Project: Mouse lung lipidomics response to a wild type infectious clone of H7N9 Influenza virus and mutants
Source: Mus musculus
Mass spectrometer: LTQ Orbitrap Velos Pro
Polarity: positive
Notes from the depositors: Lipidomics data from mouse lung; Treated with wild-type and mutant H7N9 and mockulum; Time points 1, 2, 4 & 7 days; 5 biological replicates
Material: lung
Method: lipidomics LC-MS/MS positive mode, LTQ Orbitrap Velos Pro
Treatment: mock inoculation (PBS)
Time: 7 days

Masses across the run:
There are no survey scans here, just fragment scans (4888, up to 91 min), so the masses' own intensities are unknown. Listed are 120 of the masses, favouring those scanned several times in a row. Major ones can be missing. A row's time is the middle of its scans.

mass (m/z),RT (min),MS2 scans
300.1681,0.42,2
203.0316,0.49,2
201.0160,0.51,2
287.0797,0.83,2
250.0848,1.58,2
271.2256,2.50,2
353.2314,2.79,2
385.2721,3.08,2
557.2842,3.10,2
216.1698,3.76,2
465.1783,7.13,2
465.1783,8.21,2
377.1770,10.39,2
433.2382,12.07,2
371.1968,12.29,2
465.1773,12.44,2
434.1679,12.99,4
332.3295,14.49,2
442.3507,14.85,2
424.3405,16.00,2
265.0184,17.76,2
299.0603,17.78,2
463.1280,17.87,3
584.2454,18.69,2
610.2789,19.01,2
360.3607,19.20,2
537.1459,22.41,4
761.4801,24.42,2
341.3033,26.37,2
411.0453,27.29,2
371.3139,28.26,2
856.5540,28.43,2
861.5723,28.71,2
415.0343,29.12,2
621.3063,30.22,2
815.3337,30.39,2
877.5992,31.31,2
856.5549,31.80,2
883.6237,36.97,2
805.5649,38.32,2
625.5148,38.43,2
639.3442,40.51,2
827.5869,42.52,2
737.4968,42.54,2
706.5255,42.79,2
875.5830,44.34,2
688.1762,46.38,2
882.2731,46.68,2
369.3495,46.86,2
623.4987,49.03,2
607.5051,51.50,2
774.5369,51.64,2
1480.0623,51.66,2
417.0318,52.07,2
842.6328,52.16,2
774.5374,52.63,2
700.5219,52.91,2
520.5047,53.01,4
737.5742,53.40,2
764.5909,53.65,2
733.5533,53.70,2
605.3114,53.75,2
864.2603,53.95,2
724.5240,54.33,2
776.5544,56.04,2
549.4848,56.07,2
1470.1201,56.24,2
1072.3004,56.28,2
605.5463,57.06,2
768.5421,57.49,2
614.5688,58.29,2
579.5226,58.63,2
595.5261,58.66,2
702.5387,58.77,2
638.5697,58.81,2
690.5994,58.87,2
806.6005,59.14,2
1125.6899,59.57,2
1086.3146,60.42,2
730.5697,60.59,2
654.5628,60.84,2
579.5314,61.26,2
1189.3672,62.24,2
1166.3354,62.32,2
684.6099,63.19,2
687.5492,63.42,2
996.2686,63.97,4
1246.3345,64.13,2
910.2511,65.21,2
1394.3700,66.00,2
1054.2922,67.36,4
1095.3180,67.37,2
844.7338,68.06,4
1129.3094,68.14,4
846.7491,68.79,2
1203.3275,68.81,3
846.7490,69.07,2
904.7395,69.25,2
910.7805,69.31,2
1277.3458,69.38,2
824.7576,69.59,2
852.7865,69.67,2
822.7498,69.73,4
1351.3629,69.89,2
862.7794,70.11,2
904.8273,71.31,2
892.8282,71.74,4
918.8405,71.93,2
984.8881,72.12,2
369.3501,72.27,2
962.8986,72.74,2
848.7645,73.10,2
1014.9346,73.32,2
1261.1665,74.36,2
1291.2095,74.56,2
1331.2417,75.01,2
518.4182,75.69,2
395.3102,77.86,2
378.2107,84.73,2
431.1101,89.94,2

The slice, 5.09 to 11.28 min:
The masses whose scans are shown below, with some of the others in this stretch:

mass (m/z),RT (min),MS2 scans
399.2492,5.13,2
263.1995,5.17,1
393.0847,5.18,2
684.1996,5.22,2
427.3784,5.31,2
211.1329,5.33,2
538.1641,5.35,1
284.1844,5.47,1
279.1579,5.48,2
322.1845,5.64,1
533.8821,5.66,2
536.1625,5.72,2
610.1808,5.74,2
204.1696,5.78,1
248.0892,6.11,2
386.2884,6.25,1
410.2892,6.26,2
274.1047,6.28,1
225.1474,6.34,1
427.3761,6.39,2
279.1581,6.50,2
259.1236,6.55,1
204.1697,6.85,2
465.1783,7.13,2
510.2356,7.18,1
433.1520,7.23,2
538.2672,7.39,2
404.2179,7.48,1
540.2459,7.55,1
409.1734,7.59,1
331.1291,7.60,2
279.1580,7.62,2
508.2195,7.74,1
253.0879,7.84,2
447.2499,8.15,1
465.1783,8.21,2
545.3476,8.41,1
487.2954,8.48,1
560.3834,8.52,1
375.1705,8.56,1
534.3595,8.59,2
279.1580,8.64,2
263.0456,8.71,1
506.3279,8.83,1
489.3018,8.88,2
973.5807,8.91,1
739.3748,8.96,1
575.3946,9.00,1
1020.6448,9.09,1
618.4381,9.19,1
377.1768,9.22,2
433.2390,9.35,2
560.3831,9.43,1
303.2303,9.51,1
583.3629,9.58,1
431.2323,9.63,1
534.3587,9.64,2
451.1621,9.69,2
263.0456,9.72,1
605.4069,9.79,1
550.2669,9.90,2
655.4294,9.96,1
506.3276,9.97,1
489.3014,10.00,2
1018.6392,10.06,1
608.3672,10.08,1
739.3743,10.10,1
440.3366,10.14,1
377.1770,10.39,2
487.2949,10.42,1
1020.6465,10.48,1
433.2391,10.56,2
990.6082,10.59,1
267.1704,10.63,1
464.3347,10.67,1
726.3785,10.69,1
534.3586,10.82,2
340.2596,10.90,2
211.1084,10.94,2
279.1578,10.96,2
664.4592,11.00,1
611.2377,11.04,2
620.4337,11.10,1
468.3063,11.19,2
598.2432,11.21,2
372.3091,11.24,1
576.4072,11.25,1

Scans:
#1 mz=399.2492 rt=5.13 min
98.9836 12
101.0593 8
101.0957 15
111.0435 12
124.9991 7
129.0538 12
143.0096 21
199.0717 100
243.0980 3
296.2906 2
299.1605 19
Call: [M+H]+ of C18H39O7P; probably Tri(butoxyethyl)phosphate, CCCCOCCOP(=O)(OCCOCCCC)OCCOCCCC or a near isomer. Confidence 0.89. Class: Organic phosphoric acids and derivatives.
Peak assignments:
  299.1605 C12H28O6P+
  199.0717 C6H16O5P+
  143.0096 C2H8O5P+
  129.0538 C6H9O3+
  124.9991 C2H6O4P+
  111.0435 C6H7O2+
  101.0957 C6H13O+
  101.0593 C5H9O2+
  98.9836 H4O4P+
Ranked candidates for C18H39O7P [M+H]+:
  Tri(butoxyethyl)phosphate, CCCCOCCOP(=O)(OCCOCCCC)OCCOCCCC: 45%
  not listed: 55%

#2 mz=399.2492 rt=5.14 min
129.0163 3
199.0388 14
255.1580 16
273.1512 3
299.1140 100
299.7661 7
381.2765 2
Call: Ion formula C18H40O7P+; adduct and structure open. A better scan would help confirm this. Much of the strong signal is not assigned to this ion.

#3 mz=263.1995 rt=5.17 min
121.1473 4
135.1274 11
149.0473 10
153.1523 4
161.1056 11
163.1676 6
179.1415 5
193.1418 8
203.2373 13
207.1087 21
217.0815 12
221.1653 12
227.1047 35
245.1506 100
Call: Ion formula C17H27O2+; adduct and structure open. A better scan would help confirm this. Much of the strong signal is not assigned to this ion.

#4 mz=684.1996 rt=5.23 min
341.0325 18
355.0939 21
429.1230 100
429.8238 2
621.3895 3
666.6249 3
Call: Reads as siloxane background ion. A better scan would help confirm this. Confidence 0.93.

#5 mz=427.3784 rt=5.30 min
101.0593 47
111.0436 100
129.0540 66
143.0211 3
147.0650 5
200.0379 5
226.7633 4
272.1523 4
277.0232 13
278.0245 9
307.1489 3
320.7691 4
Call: Likely formula C26H50O4 ([M+H]+, ion C26H51O4+). Confidence 0.98.
Peak assignments:
  147.0650 C6H11O4+
  129.0540 C6H9O3+
  111.0436 C6H7O2+
  101.0593 C5H9O2+
Ranked candidates for C26H50O4 [M+H]+:
  bis(8-methylnonyl) hexanedioate, CC(C)CCCCCCCOC(=O)CCCCC(=O)OCCCCCCCC(C)C: 21%
  didecyl hexanedioate, CCCCCCCCCCOC(=O)CCCCC(=O)OCCCCCCCCCC: 8%
  bis(5-methyl-2-propan-2-ylhexyl) hexanedioate, CC(C)CCC(COC(=O)CCCCC(=O)OCC(CCC(C)C)C(C)C)C(C)C: 3%
  not listed: 68%

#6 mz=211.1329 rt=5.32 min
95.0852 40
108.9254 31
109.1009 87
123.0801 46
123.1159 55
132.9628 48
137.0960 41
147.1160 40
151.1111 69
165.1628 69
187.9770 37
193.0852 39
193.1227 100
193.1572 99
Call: Mass differences fit H2O to 193.1227. Low-mass fragments fit 151.1111 C10H15O+, 147.1160 C11H15+, 137.0960 C9H13O+, 123.1159 C9H15+, 123.0801 C8H11O+, 109.1009 C8H13+, 95.0852 C7H11+.

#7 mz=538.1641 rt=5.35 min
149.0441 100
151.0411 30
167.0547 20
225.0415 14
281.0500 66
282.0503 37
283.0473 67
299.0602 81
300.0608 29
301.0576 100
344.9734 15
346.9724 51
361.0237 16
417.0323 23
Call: Not annotated.

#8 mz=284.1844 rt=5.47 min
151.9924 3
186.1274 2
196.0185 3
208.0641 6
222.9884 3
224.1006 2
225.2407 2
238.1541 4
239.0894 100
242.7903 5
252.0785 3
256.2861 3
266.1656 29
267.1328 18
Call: Best ion formula, uncertain: C15H26NO4+. Much of the strong signal is not assigned to this ion.

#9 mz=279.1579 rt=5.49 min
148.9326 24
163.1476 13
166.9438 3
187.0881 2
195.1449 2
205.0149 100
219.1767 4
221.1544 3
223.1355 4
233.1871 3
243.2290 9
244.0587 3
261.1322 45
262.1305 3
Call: Ion formula C16H23O4+; adduct and structure open. A better scan would help confirm this. Much of the strong signal is not assigned to this ion.

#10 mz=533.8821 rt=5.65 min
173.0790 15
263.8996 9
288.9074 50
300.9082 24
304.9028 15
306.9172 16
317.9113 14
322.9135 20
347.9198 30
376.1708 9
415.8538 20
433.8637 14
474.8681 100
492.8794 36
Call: Reads as inorganic or metal-containing ion. Confidence 0.80.

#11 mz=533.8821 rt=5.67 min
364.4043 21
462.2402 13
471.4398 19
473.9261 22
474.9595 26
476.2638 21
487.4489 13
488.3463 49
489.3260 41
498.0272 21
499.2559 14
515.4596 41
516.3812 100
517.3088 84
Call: Reads as inorganic or metal-containing ion. A better scan would help confirm this. Confidence 0.78.

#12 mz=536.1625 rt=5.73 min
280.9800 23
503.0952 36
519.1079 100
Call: Reads as siloxane background ion. A better scan would help confirm this. Confidence 0.93.

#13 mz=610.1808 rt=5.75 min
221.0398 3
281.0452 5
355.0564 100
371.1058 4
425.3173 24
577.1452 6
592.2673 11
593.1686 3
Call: Reads as siloxane background ion. A better scan would help confirm this. Confidence 0.93.

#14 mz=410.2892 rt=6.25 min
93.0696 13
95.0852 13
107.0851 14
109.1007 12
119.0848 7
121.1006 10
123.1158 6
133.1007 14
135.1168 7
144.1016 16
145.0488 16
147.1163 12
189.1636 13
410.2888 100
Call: Low-mass fragments fit 147.1163 C11H15+, 144.1016 C7H14NO2+, 135.1168 C10H15+, 133.1007 C10H13+, 123.1158 C9H15+, 121.1006 C9H13+, 119.0848 C9H11+, 109.1007 C8H13+, 107.0851 C8H11+, 95.0852 C7H11+, 93.0696 C7H9+.

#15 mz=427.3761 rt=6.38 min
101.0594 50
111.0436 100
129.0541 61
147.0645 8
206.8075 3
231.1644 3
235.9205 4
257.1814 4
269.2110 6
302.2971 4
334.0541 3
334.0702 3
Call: Likely formula C26H50O4 ([M+H]+, ion C26H51O4+). Confidence 0.99. Class: Fatty Acyls.
Peak assignments:
  269.2110 C16H29O3+
  147.0645 C6H11O4+
  129.0541 C6H9O3+
  111.0436 C6H7O2+
  101.0594 C5H9O2+
Ranked candidates for C26H50O4 [M+H]+:
  bis(8-methylnonyl) hexanedioate, CC(C)CCCCCCCOC(=O)CCCCC(=O)OCCCCCCCC(C)C: 21%
  didecyl hexanedioate, CCCCCCCCCCOC(=O)CCCCC(=O)OCCCCCCCCCC: 8%
  bis(5-methyl-2-propan-2-ylhexyl) hexanedioate, CC(C)CCC(COC(=O)CCCCC(=O)OCC(CCC(C)C)C(C)C)C(C)C: 3%
  not listed: 68%

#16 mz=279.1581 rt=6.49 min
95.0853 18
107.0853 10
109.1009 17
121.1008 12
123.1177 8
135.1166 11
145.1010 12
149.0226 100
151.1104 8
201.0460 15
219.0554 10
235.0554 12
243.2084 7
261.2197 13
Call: Likely formula C16H22O4 ([M+H]+, ion C16H23O4+). Confidence 0.90. Class: Benzene and substituted derivatives. A better scan would help confirm this.
Peak assignments:
  151.1104 C10H15O+
  149.0226 C8H5O3+
  145.1010 C11H13+
  135.1166 C10H15+
  121.1008 C9H13+
  109.1009 C8H13+
  107.0853 C8H11+
  95.0853 C7H11+

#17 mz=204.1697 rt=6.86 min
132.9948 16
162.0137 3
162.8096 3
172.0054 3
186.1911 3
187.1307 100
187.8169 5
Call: Ion formula C9H22N3O2+; adduct and structure open. A better scan would help confirm this.

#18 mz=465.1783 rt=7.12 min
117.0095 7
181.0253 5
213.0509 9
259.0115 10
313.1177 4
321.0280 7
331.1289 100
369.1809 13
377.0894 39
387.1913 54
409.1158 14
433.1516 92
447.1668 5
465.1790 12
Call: Mass differences fit CH4O to 433.1516, C4H8 to 409.1158.

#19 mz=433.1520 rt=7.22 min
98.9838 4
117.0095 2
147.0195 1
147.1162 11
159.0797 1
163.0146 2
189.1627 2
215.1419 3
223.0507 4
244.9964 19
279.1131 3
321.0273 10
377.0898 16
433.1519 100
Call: Mass differences fit C4H8 to 377.0898. Low-mass fragments fit 147.1162 C11H15+. Formula candidates: C19H31O7P2+ 0.20.

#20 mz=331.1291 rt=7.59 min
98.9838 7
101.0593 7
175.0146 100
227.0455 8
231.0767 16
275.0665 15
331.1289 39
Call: Best ion formula, uncertain: C15H24O6P+. Confidence 0.50.
Peak assignments:
  331.1289 precursor
  275.0665 C11H16O6P+ loss of C4H8
  231.0767 C10H16O4P+
  227.0455 C10H12O4P+
  175.0146 C6H8O4P+
  101.0593 C5H9O2+
  98.9838 H4O4P+
Ranked candidates for C15H23O6P [M+H]+:
  CCCCOP(=O)(OCC1(CO)COC1)Oc1ccccc1 (in silico): 15%
  not listed: 85%

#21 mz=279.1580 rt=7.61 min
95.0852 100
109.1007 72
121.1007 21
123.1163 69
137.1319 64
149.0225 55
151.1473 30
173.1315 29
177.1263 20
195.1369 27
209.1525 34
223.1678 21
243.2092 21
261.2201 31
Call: Likely formula C16H22O4 ([M+H]+, ion C16H23O4+). Confidence 0.94. Class: Benzene and substituted derivatives.
Peak assignments:
  223.1678 C14H23O2+ loss of C2O2
  209.1525 C13H21O2+ loss of C3H2O2
  195.1369 C12H19O2+ loss of C4H4O2
  177.1263 C12H17O+
  173.1315 C13H17+
  151.1473 C11H19+
  149.0225 C8H5O3+
  137.1319 C10H17+
  123.1163 C9H15+
  121.1007 C9H13+
  109.1007 C8H13+
  95.0852 C7H11+

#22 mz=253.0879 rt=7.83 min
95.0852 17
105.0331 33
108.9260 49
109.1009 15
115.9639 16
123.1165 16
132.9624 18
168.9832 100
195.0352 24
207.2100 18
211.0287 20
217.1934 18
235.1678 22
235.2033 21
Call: Low-mass fragments fit 123.1165 C9H15+, 109.1009 C8H13+, 95.0852 C7H11+.

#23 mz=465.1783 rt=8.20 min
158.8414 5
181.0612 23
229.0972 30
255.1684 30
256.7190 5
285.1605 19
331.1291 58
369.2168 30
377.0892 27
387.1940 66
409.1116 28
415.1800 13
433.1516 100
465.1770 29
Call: Mass differences fit CH4O to 433.1516.

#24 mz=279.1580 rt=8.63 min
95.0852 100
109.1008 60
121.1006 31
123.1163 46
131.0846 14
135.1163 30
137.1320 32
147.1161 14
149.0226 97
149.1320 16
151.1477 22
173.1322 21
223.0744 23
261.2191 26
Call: Likely formula C16H22O4 ([M+H]+, ion C16H23O4+). Confidence 0.95. Class: Benzene and substituted derivatives.
Peak assignments:
  173.1322 C13H17+
  151.1477 C11H19+
  149.1320 C11H17+
  149.0226 C8H5O3+
  147.1161 C11H15+
  137.1320 C10H17+
  135.1163 C10H15+
  131.0846 C10H11+
  123.1163 C9H15+
  121.1006 C9H13+
  109.1008 C8H13+
  95.0852 C7H11+

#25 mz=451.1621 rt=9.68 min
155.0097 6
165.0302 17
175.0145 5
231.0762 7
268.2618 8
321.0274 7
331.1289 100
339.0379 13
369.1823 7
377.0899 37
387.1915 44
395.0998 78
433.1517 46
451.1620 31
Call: Mass differences fit H2O to 433.1517, C4H8 to 395.0998. Formula candidates: C24H29NaO5P+ 0.11.

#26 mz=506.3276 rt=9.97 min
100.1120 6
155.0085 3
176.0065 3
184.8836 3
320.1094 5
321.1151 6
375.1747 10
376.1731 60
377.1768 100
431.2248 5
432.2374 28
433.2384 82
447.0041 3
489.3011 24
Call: Best ion formula, uncertain: C29H47NO4P+. What was isolated is the M+2 isotope of that ion.

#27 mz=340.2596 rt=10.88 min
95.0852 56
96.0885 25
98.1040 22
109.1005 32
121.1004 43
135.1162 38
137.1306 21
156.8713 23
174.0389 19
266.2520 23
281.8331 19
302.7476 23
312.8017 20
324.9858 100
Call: Low-mass fragments fit 135.1162 C10H15+, 121.1004 C9H13+, 109.1005 C8H13+, 95.0852 C7H11+.

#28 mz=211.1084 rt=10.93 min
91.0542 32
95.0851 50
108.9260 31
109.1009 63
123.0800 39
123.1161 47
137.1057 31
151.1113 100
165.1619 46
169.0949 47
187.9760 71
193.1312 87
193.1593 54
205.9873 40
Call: Low-mass fragments fit 123.1161 C9H15+, 123.0800 C8H11O+, 109.1009 C8H13+, 95.0851 C7H11+, 91.0542 C7H7+. Possible markers: 91.0542 (benzyl or tropylium).

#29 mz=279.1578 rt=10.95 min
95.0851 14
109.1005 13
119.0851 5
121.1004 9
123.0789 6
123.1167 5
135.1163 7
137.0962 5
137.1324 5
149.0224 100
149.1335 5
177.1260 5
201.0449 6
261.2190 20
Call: Likely formula C16H22O4 ([M+H]+, ion C16H23O4+). Confidence 0.96. Class: Benzene and substituted derivatives.
Peak assignments:
  177.1260 C12H17O+
  149.0224 C8H5O3+
  137.1324 C10H17+
  137.0962 C9H13O+
  135.1163 C10H15+
  123.1167 C9H15+
  121.1004 C9H13+
  119.0851 C9H11+
  109.1005 C8H13+
  95.0851 C7H11+
Ranked candidates for C16H22O4 [M+H]+:
  Dibutyl phthalate, CCCCOC(=O)c1ccccc1C(=O)OCCCC: 20%
  Diisobutyl phthalate, CC(C)COC(=O)c1ccccc1C(=O)OCC(C)C: 11%
  MEHP, CCCCC(CC)COC(=O)c1ccccc1C(=O)O: 6%
  Octyl hydrogen phthalate, CCCCCCCCOC(=O)c1ccccc1C(=O)O: 4%
  not listed: 59%

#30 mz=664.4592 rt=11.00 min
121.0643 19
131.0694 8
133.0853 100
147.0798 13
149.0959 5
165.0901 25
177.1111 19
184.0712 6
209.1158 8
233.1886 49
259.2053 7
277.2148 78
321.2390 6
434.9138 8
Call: [M+NH4]+ of C34H62O11; a weak lead is Oxtoxynol-10, CC(C)(C)CC(C)(C)c1ccc(OCCOCCOCCOCCOCCOCCOCCOCCOCCOCCO)cc1 or something close to it. Confidence 0.51.
Peak assignments:
  277.2148 C18H29O2+
  259.2053 C18H27O+
  233.1886 C16H25O+
  209.1158 C12H17O3+
  177.1111 C8H17O4+
  165.0901 C10H13O2+
  149.0959 C10H13O+
  147.0798 C10H11O+
  133.0853 C6H13O3+
  131.0694 C6H11O3+
  121.0643 C8H9O+
Ranked candidates for C34H62O11 [M+NH4]+:
  Oxtoxynol-10, CC(C)(C)CC(C)(C)c1ccc(OCCOCCOCCOCCOCCOCCOCCOCCOCCOCCO)cc1: 29%
  CCCCCCCCc1ccc(OCCOCCOCCOCCOCCOCCOCCOCCOCCOCCO)cc1: 9%
  CCCCCC(C)(C)c1ccc(OCCOCCOCCOCCOCCOCCOCCOCCOCCOCCO)cc1: 3%
  not listed: 59%

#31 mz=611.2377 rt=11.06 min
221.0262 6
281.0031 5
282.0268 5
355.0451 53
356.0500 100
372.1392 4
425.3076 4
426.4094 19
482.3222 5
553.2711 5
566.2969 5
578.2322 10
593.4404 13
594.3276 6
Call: Reads as siloxane background ion. A better scan would help confirm this. Confidence 0.93.

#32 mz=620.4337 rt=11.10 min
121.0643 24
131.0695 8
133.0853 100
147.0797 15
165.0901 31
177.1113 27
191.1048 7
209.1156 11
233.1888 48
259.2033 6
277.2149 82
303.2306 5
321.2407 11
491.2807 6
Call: [M+NH4]+ of C32H58O10; a weak lead is CCCCCCCCc1ccc(OCCOCCOCCOCCOCCOCCOCCOCCOCCO)cc1 or something close to it. Confidence 0.52. Class: Benzene and substituted derivatives.
Peak assignments:
  321.2407 C20H33O3+
  303.2306 C20H31O2+
  277.2149 C18H29O2+
  233.1888 C16H25O+
  209.1156 C12H17O3+
  177.1113 C8H17O4+
  165.0901 C10H13O2+
  147.0797 C10H11O+
  133.0853 C6H13O3+
  131.0695 C6H11O3+
  121.0643 C8H9O+

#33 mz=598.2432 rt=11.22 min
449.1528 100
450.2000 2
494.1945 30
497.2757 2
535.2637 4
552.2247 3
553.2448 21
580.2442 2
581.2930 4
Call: Not annotated.

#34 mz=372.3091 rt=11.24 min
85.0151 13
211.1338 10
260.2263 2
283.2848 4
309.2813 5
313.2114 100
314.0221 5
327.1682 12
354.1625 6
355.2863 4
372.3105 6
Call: Best ion formula, uncertain: C21H42NO4+. A better scan would help confirm this. Much of the strong signal is not assigned to this ion.

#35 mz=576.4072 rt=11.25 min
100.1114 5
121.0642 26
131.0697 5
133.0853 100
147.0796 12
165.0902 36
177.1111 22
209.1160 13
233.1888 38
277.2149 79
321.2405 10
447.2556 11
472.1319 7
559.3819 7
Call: [M+NH4]+ of C30H54O9; a weak lead is Anapoe-X-114, CC(C)(C)CC(C)(C)c1ccc(OCCOCCOCCOCCOCCOCCOCCOCCO)cc1 or something close to it. Confidence 0.52. Class: Benzene and substituted derivatives.
Peak assignments:
  559.3819 C30H55O9+ loss of NH3
  447.2556 C22H39O9+
  277.2149 C18H29O2+
  233.1888 C16H25O+
  209.1160 C12H17O3+
  177.1111 C8H17O4+
  165.0902 C10H13O2+
  147.0796 C10H11O+
  133.0853 C6H13O3+
  131.0697 C6H11O3+
  121.0642 C8H9O+
Ranked candidates for C30H54O9 [M+NH4]+:
  Anapoe-X-114, CC(C)(C)CC(C)(C)c1ccc(OCCOCCOCCOCCOCCOCCOCCOCCO)cc1: 36%
  not listed: 64%

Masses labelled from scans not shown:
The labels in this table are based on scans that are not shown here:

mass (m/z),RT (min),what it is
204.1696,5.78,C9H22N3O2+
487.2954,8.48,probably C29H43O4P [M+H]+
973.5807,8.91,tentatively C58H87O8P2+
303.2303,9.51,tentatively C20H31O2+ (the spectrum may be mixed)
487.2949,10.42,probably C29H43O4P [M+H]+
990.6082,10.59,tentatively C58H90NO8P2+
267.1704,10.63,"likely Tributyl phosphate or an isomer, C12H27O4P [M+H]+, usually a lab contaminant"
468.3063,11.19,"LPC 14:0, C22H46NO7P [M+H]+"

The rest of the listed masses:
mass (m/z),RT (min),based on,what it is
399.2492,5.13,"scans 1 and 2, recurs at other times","likely Tri(butoxyethyl)phosphate or an isomer, C18H39O7P [M+H]+, usually a lab contaminant (perhaps background, or a peak's tail)"
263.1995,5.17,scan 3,probably C17H27O2+ (the spectrum may be mixed)
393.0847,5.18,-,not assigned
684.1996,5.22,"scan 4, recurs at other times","probably a siloxane background ion (perhaps background, or a peak's tail)"
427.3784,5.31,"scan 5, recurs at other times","probably C26H50O4 [M+H]+ (perhaps background, or a peak's tail)"
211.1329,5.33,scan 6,not assigned
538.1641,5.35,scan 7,not assigned
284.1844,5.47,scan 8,tentatively C15H26NO4+ (the spectrum may be mixed)
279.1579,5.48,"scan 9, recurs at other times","probably C16H23O4+ (the spectrum may be mixed) (perhaps background, or a peak's tail)"
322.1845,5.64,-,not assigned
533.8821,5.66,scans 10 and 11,probably an inorganic or metal-containing ion
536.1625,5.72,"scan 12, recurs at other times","probably a siloxane background ion (perhaps background, or a peak's tail)"
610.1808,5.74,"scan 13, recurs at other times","probably a siloxane background ion (perhaps background, or a peak's tail)"
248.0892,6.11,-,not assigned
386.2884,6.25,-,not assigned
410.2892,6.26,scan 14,not assigned
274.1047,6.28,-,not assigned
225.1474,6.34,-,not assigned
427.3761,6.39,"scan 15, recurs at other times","probably C26H50O4 [M+H]+ (perhaps background, or a peak's tail)"
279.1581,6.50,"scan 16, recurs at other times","probably C16H22O4 [M+H]+ (perhaps background, or a peak's tail)"
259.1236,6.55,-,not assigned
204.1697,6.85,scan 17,probably C9H22N3O2+
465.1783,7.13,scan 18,not assigned
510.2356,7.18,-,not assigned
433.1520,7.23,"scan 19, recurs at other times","not assigned (perhaps background, or a peak's tail)"
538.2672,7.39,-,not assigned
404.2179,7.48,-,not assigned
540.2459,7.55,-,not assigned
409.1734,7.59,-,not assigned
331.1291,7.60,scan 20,tentatively C15H24O6P+
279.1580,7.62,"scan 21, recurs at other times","probably C16H22O4 [M+H]+ (perhaps background, or a peak's tail)"
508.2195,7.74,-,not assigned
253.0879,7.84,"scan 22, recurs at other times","not assigned (perhaps background, or a peak's tail)"
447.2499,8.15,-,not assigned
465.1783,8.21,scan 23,not assigned
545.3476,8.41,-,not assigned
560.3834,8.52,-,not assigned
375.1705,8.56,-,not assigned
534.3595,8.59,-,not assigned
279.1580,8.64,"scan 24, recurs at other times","probably C16H22O4 [M+H]+ (perhaps background, or a peak's tail)"
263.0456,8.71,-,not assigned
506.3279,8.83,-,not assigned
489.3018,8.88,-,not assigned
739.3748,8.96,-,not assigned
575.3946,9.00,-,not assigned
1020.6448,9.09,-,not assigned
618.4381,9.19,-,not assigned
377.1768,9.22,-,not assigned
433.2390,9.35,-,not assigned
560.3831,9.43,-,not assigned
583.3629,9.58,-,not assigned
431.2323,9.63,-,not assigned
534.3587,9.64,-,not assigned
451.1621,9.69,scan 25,not assigned
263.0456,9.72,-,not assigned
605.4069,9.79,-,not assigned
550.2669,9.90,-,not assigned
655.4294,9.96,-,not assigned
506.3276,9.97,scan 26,perhaps an isotope peak of C29H47NO4P+
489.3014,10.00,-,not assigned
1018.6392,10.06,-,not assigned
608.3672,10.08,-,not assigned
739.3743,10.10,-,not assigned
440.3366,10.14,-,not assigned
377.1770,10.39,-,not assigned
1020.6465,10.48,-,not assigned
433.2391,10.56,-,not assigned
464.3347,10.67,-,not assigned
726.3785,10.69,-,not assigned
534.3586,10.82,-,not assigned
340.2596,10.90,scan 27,not assigned
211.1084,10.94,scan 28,not assigned
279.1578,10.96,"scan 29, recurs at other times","probably C16H22O4 [M+H]+ (perhaps background, or a peak's tail)"
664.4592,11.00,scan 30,"tentatively Oxtoxynol-10 or an isomer, C34H62O11 [M+NH4]+, usually a lab contaminant"
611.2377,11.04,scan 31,probably a siloxane background ion
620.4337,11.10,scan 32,"tentatively CCCCCCCCc1ccc(OCCOCCOCCOCCOCCOCCOCCOCCOCCO)cc1 or an isomer, C32H58O10 [M+NH4]+, usually a lab contaminant"
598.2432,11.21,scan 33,not assigned
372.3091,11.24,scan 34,tentatively C21H42NO4+ (the spectrum may be mixed)
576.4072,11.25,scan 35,"tentatively Anapoe-X-114 or an isomer, C30H54O9 [M+NH4]+, usually a lab contaminant"